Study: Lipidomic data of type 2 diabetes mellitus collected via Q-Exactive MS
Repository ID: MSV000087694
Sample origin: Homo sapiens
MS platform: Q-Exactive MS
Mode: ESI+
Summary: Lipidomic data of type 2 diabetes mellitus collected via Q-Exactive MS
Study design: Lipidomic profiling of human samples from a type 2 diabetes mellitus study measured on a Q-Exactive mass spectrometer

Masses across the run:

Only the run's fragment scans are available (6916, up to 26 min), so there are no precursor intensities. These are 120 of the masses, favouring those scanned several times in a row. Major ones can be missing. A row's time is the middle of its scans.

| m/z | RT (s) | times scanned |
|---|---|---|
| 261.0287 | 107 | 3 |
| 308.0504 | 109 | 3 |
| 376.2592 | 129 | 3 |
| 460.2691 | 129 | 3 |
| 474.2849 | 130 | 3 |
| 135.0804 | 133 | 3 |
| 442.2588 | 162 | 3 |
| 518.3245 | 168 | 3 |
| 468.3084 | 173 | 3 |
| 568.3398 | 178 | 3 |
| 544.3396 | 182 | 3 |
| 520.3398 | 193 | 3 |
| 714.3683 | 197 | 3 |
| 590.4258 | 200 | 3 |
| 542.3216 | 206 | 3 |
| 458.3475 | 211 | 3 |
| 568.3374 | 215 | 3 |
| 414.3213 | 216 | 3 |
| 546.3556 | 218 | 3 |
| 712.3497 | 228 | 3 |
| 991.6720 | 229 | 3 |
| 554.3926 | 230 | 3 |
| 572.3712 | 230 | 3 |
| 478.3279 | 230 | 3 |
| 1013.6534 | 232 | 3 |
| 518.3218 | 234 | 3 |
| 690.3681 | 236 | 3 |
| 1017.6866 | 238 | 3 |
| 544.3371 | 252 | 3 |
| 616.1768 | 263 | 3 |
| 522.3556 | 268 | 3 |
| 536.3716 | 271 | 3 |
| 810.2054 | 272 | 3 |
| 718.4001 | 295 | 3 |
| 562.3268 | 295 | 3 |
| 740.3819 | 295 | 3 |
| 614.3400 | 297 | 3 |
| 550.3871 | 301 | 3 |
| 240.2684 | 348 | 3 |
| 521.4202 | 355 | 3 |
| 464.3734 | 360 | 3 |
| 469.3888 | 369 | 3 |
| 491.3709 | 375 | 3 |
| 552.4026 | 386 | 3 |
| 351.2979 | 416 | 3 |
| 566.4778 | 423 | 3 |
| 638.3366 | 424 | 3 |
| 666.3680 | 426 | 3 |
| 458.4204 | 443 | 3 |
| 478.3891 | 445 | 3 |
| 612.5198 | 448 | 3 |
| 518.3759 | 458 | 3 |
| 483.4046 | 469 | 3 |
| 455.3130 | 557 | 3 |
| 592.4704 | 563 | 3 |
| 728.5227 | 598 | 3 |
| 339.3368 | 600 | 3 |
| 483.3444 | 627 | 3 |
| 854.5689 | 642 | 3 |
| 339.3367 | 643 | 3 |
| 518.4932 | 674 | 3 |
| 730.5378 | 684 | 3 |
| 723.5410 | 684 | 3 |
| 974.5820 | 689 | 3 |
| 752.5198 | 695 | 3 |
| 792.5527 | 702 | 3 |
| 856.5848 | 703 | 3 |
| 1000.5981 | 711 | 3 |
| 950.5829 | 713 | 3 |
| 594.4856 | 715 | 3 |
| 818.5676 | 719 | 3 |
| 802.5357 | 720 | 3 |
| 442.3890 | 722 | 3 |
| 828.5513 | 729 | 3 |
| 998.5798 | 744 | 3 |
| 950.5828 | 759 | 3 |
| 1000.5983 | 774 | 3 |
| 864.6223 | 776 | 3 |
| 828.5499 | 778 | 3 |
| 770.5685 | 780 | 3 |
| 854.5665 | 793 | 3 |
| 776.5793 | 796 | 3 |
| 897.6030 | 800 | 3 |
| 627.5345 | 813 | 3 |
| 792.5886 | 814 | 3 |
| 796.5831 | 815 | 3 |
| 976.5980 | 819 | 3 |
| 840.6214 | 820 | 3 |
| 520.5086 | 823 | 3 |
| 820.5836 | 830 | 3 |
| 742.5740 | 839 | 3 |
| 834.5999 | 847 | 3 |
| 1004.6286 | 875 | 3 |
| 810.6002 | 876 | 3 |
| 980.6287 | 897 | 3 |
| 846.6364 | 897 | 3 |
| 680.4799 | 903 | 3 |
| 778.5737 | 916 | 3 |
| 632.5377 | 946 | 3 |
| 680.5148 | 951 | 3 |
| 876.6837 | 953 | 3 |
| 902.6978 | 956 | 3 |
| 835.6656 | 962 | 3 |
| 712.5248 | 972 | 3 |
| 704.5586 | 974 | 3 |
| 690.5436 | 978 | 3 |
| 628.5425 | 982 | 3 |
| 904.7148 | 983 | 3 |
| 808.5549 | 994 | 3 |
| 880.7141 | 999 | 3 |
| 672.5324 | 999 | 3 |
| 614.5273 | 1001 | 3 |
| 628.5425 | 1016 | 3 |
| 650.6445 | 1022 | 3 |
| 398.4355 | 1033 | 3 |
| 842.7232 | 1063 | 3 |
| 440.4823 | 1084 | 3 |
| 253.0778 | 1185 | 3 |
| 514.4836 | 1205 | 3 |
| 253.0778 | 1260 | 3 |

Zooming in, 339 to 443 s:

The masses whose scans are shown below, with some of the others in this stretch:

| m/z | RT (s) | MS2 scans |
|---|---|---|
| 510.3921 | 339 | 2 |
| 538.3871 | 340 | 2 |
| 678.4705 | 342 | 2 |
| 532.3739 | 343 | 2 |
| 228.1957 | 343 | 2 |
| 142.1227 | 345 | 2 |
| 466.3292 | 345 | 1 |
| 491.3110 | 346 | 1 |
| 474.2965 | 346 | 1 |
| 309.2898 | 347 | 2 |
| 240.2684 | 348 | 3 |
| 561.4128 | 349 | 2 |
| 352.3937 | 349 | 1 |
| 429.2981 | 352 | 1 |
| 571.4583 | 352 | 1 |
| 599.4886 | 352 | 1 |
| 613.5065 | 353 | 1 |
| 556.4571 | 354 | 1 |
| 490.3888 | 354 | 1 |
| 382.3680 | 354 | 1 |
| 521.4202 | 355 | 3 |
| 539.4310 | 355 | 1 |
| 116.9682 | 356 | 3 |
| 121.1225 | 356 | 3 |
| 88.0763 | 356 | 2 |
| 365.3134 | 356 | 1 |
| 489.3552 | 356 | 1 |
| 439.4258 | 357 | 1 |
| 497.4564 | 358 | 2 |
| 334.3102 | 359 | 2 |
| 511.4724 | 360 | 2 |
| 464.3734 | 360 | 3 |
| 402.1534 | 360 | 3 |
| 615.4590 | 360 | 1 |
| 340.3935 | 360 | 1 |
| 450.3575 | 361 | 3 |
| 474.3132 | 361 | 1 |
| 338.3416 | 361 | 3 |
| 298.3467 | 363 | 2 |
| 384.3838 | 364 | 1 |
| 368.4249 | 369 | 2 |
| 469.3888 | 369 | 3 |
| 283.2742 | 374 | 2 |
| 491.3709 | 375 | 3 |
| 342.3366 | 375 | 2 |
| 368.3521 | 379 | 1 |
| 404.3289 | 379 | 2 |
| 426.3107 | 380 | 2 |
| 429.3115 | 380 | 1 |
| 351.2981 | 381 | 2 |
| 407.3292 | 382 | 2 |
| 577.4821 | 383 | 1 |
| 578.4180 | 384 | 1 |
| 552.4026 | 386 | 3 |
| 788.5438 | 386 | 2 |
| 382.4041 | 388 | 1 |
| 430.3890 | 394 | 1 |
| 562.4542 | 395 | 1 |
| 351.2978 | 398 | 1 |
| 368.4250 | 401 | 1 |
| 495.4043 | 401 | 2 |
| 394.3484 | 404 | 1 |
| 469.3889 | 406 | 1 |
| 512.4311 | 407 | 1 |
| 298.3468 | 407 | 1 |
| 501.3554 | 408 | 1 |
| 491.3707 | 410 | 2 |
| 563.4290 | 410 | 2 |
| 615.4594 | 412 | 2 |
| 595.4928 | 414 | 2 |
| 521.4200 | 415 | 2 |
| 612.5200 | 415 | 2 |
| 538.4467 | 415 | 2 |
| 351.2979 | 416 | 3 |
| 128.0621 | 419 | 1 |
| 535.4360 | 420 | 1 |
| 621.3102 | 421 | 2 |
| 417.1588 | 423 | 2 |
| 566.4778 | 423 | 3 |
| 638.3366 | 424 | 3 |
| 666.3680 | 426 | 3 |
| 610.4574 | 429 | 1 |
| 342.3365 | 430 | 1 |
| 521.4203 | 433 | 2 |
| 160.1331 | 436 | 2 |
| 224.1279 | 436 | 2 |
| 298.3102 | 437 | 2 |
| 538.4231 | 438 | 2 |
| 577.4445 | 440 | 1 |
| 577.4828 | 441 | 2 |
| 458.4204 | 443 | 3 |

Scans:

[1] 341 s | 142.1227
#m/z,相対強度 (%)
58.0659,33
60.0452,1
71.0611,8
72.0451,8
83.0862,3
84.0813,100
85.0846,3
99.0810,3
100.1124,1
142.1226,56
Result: Ion C8H16NO+, likely [M+H]+ of C8H15NO; structure open. Estimated probability 0.72.
Peaks: m/z 58.0659 C3H8N+ (C5H8O lost) | m/z 72.0451 C3H6NO+ (C5H10 lost) | m/z 84.0813 C5H10N+ (C3H6O lost) | m/z 142.1226 C8H16NO+ precursor

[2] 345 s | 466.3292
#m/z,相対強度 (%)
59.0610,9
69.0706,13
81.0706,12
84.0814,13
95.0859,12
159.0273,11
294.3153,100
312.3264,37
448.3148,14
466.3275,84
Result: Small ions: 95.0859 C7H11+, 84.0814 C5H10N+, 81.0706 C6H9+, 59.0610 C2H7N2+.

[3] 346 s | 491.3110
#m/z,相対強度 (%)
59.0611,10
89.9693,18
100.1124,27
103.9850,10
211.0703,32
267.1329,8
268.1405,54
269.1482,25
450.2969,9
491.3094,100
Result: Small ions: 100.1124 C6H14N+.

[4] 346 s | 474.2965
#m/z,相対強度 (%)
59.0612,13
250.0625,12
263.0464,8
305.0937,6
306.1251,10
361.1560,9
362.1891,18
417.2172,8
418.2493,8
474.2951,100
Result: No confident match or formula.

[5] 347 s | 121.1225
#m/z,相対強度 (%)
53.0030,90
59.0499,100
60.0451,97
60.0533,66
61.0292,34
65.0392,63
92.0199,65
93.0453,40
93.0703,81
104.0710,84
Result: Unassigned.

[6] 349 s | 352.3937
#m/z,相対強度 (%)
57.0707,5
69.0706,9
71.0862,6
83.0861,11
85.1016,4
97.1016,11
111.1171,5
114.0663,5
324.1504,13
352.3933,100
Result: Ion formula probably C24H50N+. Estimated probability 0.61.
Peaks: m/z 57.0707 C4H9+ | m/z 69.0706 C5H9+ | m/z 71.0862 C5H11+ | m/z 83.0861 C6H11+ | m/z 85.1016 C6H13+ | m/z 97.1016 C7H13+ | m/z 111.1171 C8H15+ | m/z 352.3933 C24H50N+ precursor

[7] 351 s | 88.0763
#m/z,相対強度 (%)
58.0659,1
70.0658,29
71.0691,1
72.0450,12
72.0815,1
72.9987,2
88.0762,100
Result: Ion C4H10NO+, likely [M+H]+ of C4H9NO; structure open. Estimated probability 0.83.
Peaks: m/z 70.0658 C4H8N+ (H2O lost) | m/z 72.0450 C3H6NO+ (CH4 lost) | m/z 88.0762 C4H10NO+ precursor

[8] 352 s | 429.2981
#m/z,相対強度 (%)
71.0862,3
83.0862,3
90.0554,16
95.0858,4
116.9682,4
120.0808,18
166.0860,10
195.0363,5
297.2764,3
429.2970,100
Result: Small ions: 120.0808 C8H10N+, 95.0858 C7H11+, 90.0554 C3H8NO2+, 83.0862 C6H11+, 71.0862 C5H11+.

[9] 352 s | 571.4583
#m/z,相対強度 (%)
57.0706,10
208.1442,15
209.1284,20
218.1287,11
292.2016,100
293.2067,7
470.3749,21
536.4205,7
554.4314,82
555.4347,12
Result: Ion formula probably C34H59N4O3+. Estimated probability 0.57.
Peaks: m/z 57.0706 C4H9+ | m/z 208.1442 C11H18N3O+ | m/z 209.1284 C11H17N2O2+ | m/z 218.1287 C12H16N3O+ | m/z 470.3749 C29H48N3O2+ (C5H11NO lost) | m/z 554.4314 C34H56N3O3+ (NH3 lost)

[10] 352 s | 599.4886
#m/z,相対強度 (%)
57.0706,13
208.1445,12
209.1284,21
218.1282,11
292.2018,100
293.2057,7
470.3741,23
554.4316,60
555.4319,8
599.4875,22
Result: Mass differences fit C2H7N to 554.4316. Small ions: 57.0706 C4H9+.

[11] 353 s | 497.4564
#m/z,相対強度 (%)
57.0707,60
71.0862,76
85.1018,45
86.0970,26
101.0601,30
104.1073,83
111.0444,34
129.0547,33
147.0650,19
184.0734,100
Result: Small ions: 129.0547 C6H9O3+, 111.0444 C6H7O2+, 104.1073 C5H14NO+, 101.0601 C5H9O2+, 86.0970 C5H12N+, 85.1018 C6H13+, 71.0862 C5H11+.

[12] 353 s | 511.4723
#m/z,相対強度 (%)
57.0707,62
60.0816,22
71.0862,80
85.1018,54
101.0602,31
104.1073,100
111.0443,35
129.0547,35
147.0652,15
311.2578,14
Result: Small ions: 129.0547 C6H9O3+, 111.0443 C6H7O2+, 104.1073 C5H14NO+, 101.0602 C5H9O2+, 85.1018 C6H13+, 71.0862 C5H11+.

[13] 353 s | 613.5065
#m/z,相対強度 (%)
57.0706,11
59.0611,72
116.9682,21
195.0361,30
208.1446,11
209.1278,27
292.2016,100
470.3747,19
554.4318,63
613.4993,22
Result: No confident match or formula.

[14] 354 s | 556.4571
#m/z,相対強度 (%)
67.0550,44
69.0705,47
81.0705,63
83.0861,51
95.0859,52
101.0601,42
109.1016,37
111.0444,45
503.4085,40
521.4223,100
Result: Ion formula probably C32H62NO6+. This spectrum alone may not be enough to confirm it. Estimated probability 0.75.
Peaks: m/z 67.0550 C5H7+ | m/z 69.0705 C5H9+ | m/z 81.0705 C6H9+ | m/z 83.0861 C6H11+ | m/z 95.0859 C7H11+ | m/z 101.0601 C5H9O2+ | m/z 109.1016 C8H13+ | m/z 111.0444 C6H7O2+ | m/z 521.4223 C32H57O5+ (H2O + NH3 lost)
Structure candidates for C32H61NO6 [M+H]+, most likely first: CC(C)CCCCCCCCCC(O)CC(=O)OC(CCCCCCCCCC(C)C)CC(=O)NCC(=O)O (in silico): 0.10 | not listed: 0.90

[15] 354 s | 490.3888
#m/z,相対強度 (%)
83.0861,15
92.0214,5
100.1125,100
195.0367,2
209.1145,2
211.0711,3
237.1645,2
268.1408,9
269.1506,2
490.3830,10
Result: Ranked ion formulas (unconfirmed): C30H52NO4+ 0.82. If right, neutral C30H51NO4, [M+H]+. Assuming C30H52NO4+: assigned product ions: 100.1125 C6H14N+, 83.0861 C6H11+.

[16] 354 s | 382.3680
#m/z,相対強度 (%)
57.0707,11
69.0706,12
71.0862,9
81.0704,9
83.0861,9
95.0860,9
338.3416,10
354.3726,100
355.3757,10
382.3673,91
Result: Ion formula C24H48NO2+; adduct and structure open.

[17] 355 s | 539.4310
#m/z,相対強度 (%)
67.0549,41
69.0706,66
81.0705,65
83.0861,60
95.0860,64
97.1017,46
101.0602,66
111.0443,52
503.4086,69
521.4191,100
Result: Small ions: 111.0443 C6H7O2+, 101.0602 C5H9O2+, 97.1017 C7H13+, 95.0860 C7H11+, 83.0861 C6H11+, 81.0705 C6H9+, 69.0706 C5H9+, 67.0549 C5H7+.

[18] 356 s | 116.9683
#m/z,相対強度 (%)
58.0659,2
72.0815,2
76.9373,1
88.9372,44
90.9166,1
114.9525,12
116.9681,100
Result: Likely inorganic or metal-containing ion. Estimated probability 0.80.

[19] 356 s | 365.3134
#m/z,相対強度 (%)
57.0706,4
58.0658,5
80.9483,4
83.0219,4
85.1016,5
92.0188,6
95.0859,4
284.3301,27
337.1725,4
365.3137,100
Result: Small ions: 95.0859 C7H11+, 85.1016 C6H13+, 58.0658 C3H8N+, 57.0706 C4H9+.

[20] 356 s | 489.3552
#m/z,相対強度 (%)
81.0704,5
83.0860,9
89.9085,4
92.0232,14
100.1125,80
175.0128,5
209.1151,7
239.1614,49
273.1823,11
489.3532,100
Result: Small ions: 100.1125 C6H14N+, 83.0860 C6H11+, 81.0704 C6H9+.

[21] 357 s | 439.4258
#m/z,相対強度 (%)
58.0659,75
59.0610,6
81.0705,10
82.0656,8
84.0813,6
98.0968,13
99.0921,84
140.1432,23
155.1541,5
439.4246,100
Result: Ion formula probably C27H55N2O2+. Estimated probability 0.67.
Peaks: m/z 58.0659 C3H8N+ | m/z 59.0610 C2H7N2+ | m/z 81.0705 C6H9+ | m/z 82.0656 C5H8N+ | m/z 84.0813 C5H10N+ | m/z 98.0968 C6H12N+ | m/z 99.0921 C5H11N2+ | m/z 140.1432 C9H18N+ | m/z 155.1541 C9H19N2+ | m/z 439.4246 C27H55N2O2+ precursor

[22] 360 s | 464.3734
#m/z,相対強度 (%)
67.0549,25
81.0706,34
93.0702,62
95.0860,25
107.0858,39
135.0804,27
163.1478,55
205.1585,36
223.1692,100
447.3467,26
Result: Ion formula probably C28H50NO4+. Estimated probability 0.50.
Peaks: m/z 67.0549 C5H7+ | m/z 81.0706 C6H9+ | m/z 93.0702 C7H9+ | m/z 95.0860 C7H11+ | m/z 107.0858 C8H11+ | m/z 135.0804 C9H11O+ | m/z 163.1478 C12H19+ | m/z 205.1585 C14H21O+ | m/z 223.1692 C14H23O2+ | m/z 447.3467 C28H47O4+ (NH3 lost)

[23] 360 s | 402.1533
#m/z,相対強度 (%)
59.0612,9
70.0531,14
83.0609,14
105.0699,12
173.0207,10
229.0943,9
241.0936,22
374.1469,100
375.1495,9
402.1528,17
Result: Small ions: 105.0699 C8H9+, 83.0609 C4H7N2+.

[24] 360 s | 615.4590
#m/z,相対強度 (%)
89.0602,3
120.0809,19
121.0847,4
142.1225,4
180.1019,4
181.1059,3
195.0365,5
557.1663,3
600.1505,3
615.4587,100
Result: Small ions: 120.0809 C8H10N+, 89.0602 C4H9O2+.

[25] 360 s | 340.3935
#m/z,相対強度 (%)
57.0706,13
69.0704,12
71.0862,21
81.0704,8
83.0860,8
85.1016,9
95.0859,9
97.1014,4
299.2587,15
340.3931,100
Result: Ion formula probably C23H50N+. A better scan would help confirm this. Estimated probability 0.74.
Peaks: m/z 57.0706 C4H9+ | m/z 69.0704 C5H9+ | m/z 71.0862 C5H11+ | m/z 83.0860 C6H11+ | m/z 85.1016 C6H13+ | m/z 97.1014 C7H13+ | m/z 340.3931 C23H50N+ precursor

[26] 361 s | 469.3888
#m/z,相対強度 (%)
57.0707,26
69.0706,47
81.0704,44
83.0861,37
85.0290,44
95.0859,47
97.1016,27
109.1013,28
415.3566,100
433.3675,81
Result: Ion formula probably C28H53O5+. A better scan would help confirm this. Estimated probability 0.71.
Peaks: m/z 57.0707 C4H9+ | m/z 69.0706 C5H9+ | m/z 81.0704 C6H9+ | m/z 83.0861 C6H11+ | m/z 85.0290 C4H5O2+ | m/z 95.0859 C7H11+ | m/z 97.1016 C7H13+ | m/z 109.1013 C8H13+ | m/z 433.3675 C28H49O3+ (2 H2O lost)

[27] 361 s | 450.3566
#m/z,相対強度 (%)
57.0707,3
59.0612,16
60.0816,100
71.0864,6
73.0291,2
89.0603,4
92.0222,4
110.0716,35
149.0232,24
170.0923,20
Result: Small ions: 170.0923 C7H12N3O2+, 110.0716 C5H8N3+.

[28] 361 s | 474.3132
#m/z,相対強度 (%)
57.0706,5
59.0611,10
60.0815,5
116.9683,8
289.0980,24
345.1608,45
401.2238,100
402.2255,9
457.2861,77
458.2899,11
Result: Ion formula probably C28H45NO3P+. A better scan would help confirm this.

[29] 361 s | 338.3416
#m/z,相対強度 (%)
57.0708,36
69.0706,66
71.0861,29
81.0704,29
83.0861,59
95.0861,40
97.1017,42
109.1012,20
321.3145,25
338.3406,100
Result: Tentatively the lipid FA 22:1 amide (C22H43NO, [M+H]+). Estimated probability 0.56.
Peaks: m/z 57.0708 C4H9+ | m/z 69.0706 C5H9+ | m/z 71.0861 C5H11+ | m/z 81.0704 C6H9+ | m/z 83.0861 C6H11+ | m/z 95.0861 C7H11+ | m/z 97.1017 C7H13+ | m/z 109.1012 C8H13+ | m/z 338.3406 C22H44NO+ precursor

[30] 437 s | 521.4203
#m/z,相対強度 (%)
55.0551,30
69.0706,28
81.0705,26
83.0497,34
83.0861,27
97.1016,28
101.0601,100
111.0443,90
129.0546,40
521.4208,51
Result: Formula only (level 4): ion C32H57O5+; adduct uncertain.
Peaks: m/z 55.0551 C4H7+ | m/z 69.0706 C5H9+ | m/z 81.0705 C6H9+ | m/z 83.0497 C5H7O+ | m/z 83.0861 C6H11+ | m/z 97.1016 C7H13+ | m/z 101.0601 C5H9O2+ | m/z 111.0443 C6H7O2+ | m/z 129.0546 C6H9O3+ | m/z 521.4208 C32H57O5+ precursor

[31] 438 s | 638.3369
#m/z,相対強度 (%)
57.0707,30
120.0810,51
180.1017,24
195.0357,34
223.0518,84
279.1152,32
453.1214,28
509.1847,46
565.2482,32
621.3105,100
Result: Ion formula C33H54NO7P2+; adduct and structure open. Estimated probability 0.90.
Peaks: m/z 57.0707 C4H9+ | m/z 180.1017 C10H14NO2+ | m/z 223.0518 C11H12O3P+ | m/z 279.1152 C15H20O3P+ | m/z 565.2482 C29H43O7P2+ (C4H11N lost) | m/z 621.3105 C33H51O7P2+ (NH3 lost)

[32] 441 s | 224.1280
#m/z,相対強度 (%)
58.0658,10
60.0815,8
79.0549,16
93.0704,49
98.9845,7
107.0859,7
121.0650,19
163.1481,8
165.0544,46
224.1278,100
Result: Ion formula C12H18NO3+; adduct and structure open. Estimated probability 1.00.
Peaks: m/z 58.0658 C3H8N+ (C9H10O3 lost) | m/z 60.0815 C3H10N+ (C9H8O3 lost) | m/z 79.0549 C6H7+ (C6H11NO3 lost) | m/z 93.0704 C7H9+ (C5H9NO3 lost) | m/z 107.0859 C8H11+ (C4H7NO3 lost) | m/z 121.0650 C8H9O+ (C4H9NO2 lost) | m/z 165.0544 C9H9O3+ (C3H9N lost) | m/z 224.1278 C12H18NO3+ precursor
Structure candidates for C12H18NO3 [M]+, most likely first: tyrosine betaine, C[N+](C)(C)C(Cc1ccc(O)cc1)C(=O)O: 0.10 | C[N+](C)(C)CC(OC(=O)O)c1ccccc1 (in silico): 0.05 | not listed: 0.85

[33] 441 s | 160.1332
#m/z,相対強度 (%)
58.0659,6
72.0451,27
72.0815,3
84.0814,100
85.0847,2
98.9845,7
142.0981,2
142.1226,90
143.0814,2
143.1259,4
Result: Ion formula C8H18NO2+; adduct and structure open. Estimated probability 1.00.
Peaks: m/z 58.0659 C3H8N+ (C5H10O2 lost) | m/z 72.0451 C3H6NO+ (C5H12O lost) | m/z 84.0814 C5H10N+ (C3H8O2 lost) | m/z 142.1226 C8H16NO+ (H2O lost)

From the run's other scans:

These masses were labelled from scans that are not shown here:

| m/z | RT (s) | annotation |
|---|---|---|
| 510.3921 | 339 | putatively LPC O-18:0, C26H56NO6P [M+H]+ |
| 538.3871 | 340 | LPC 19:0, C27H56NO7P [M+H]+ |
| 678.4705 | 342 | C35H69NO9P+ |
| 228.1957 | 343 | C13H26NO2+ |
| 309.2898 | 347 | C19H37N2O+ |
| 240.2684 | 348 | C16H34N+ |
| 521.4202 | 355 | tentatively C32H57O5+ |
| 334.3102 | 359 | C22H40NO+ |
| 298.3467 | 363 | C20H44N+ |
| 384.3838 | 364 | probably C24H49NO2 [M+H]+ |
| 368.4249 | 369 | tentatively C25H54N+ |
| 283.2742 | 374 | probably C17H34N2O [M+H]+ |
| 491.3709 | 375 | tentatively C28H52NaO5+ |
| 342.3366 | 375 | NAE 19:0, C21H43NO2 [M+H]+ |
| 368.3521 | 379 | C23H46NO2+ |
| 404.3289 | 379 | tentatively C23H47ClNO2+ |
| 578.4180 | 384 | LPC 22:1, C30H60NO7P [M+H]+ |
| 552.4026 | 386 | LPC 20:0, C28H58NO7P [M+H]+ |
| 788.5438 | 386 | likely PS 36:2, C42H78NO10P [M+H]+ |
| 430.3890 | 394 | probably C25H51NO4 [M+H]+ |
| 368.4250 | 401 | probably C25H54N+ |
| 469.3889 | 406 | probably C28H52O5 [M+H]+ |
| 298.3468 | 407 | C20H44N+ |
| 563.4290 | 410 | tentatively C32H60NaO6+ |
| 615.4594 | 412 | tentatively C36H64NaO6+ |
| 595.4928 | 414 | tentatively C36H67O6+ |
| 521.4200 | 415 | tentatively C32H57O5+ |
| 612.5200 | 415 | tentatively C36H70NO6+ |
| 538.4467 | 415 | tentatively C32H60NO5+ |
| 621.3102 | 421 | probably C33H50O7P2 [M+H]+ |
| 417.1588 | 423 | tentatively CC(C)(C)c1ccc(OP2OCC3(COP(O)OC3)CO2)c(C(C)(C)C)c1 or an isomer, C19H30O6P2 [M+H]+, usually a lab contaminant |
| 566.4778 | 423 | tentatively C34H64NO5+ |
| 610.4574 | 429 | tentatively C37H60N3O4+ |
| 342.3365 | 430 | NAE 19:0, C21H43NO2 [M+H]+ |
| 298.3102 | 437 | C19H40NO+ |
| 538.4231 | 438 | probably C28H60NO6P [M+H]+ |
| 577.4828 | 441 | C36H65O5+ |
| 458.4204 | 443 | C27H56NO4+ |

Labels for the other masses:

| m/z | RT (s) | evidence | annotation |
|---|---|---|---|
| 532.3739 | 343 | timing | probably [M+Na]+ of the molecule that gives 510.3921 (putatively LPC O-18:0) |
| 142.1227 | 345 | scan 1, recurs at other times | probably C8H15NO [M+H]+ (perhaps background, or a peak's tail) |
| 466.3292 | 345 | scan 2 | unassigned |
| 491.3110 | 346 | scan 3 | unassigned |
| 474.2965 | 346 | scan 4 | unassigned |
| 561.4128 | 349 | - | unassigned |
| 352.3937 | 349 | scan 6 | tentatively C24H50N+ |
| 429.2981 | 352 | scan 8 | unassigned |
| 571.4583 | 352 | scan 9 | tentatively C34H59N4O3+ |
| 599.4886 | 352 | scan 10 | unassigned |
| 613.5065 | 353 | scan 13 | unassigned |
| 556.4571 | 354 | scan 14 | tentatively C32H62NO6+ |
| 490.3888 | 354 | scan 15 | unassigned |
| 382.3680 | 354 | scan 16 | probably C24H48NO2+ |
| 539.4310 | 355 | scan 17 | unassigned |
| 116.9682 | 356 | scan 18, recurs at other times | probably an inorganic or metal-containing ion (perhaps background, or a peak's tail) |
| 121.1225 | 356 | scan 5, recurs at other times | unassigned (perhaps background, or a peak's tail) |
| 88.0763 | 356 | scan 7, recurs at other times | probably C4H9NO [M+H]+ (perhaps background, or a peak's tail) |
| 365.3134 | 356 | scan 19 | unassigned |
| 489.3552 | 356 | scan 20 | unassigned |
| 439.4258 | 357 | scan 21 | tentatively C27H55N2O2+ |
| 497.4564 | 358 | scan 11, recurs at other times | unassigned (perhaps background, or a peak's tail) |
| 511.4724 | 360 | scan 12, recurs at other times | unassigned (perhaps background, or a peak's tail) |
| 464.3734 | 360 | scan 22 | tentatively C28H50NO4+ |
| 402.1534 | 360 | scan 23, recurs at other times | unassigned (perhaps background, or a peak's tail) |
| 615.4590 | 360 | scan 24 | unassigned |
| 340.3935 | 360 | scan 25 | tentatively C23H50N+ |
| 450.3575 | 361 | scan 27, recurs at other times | unassigned (perhaps background, or a peak's tail) |
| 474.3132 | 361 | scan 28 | tentatively C28H45NO3P+ |
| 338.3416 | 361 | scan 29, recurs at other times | tentatively FA 22:1 amide, C22H43NO [M+H]+, usually a lab contaminant (perhaps background, or a peak's tail) |
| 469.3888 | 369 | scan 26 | tentatively C28H53O5+ |
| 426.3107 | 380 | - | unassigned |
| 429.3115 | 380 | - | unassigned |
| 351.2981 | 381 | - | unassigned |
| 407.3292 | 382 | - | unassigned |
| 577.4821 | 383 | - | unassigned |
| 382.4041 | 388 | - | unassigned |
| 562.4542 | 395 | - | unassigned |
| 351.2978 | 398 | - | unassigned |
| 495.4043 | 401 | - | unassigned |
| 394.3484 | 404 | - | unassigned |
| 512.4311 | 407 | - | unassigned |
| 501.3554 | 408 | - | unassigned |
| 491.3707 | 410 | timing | probably [M+Na]+ of the molecule that gives 469.3889 (C28H52O5) |
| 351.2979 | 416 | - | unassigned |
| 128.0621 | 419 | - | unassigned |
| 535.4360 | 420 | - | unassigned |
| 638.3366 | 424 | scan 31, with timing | probably [M+NH4]+ of the molecule that gives 621.3102 (C33H50O7P2) |
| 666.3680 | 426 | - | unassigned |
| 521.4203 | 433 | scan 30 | C32H57O5+ |
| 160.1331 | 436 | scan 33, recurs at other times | C8H18NO2+ (perhaps background, or a peak's tail) |
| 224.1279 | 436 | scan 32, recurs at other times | C12H18NO3+ (perhaps background, or a peak's tail) |
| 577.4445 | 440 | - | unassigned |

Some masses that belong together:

- At 339 s, 2 masses probably come from one molecule, putatively LPC O-18:0 (C26H56NO6P): 510.3921 [M+H]+ and 532.3739 [M+Na]+.
- At 406 s, 2 masses probably come from one molecule, C28H52O5: 469.3889 [M+H]+ and 491.3707 [M+Na]+.
- At 421 s, 2 masses probably come from one molecule, C33H50O7P2: 621.3102 [M+H]+ and 638.3366 [M+NH4]+.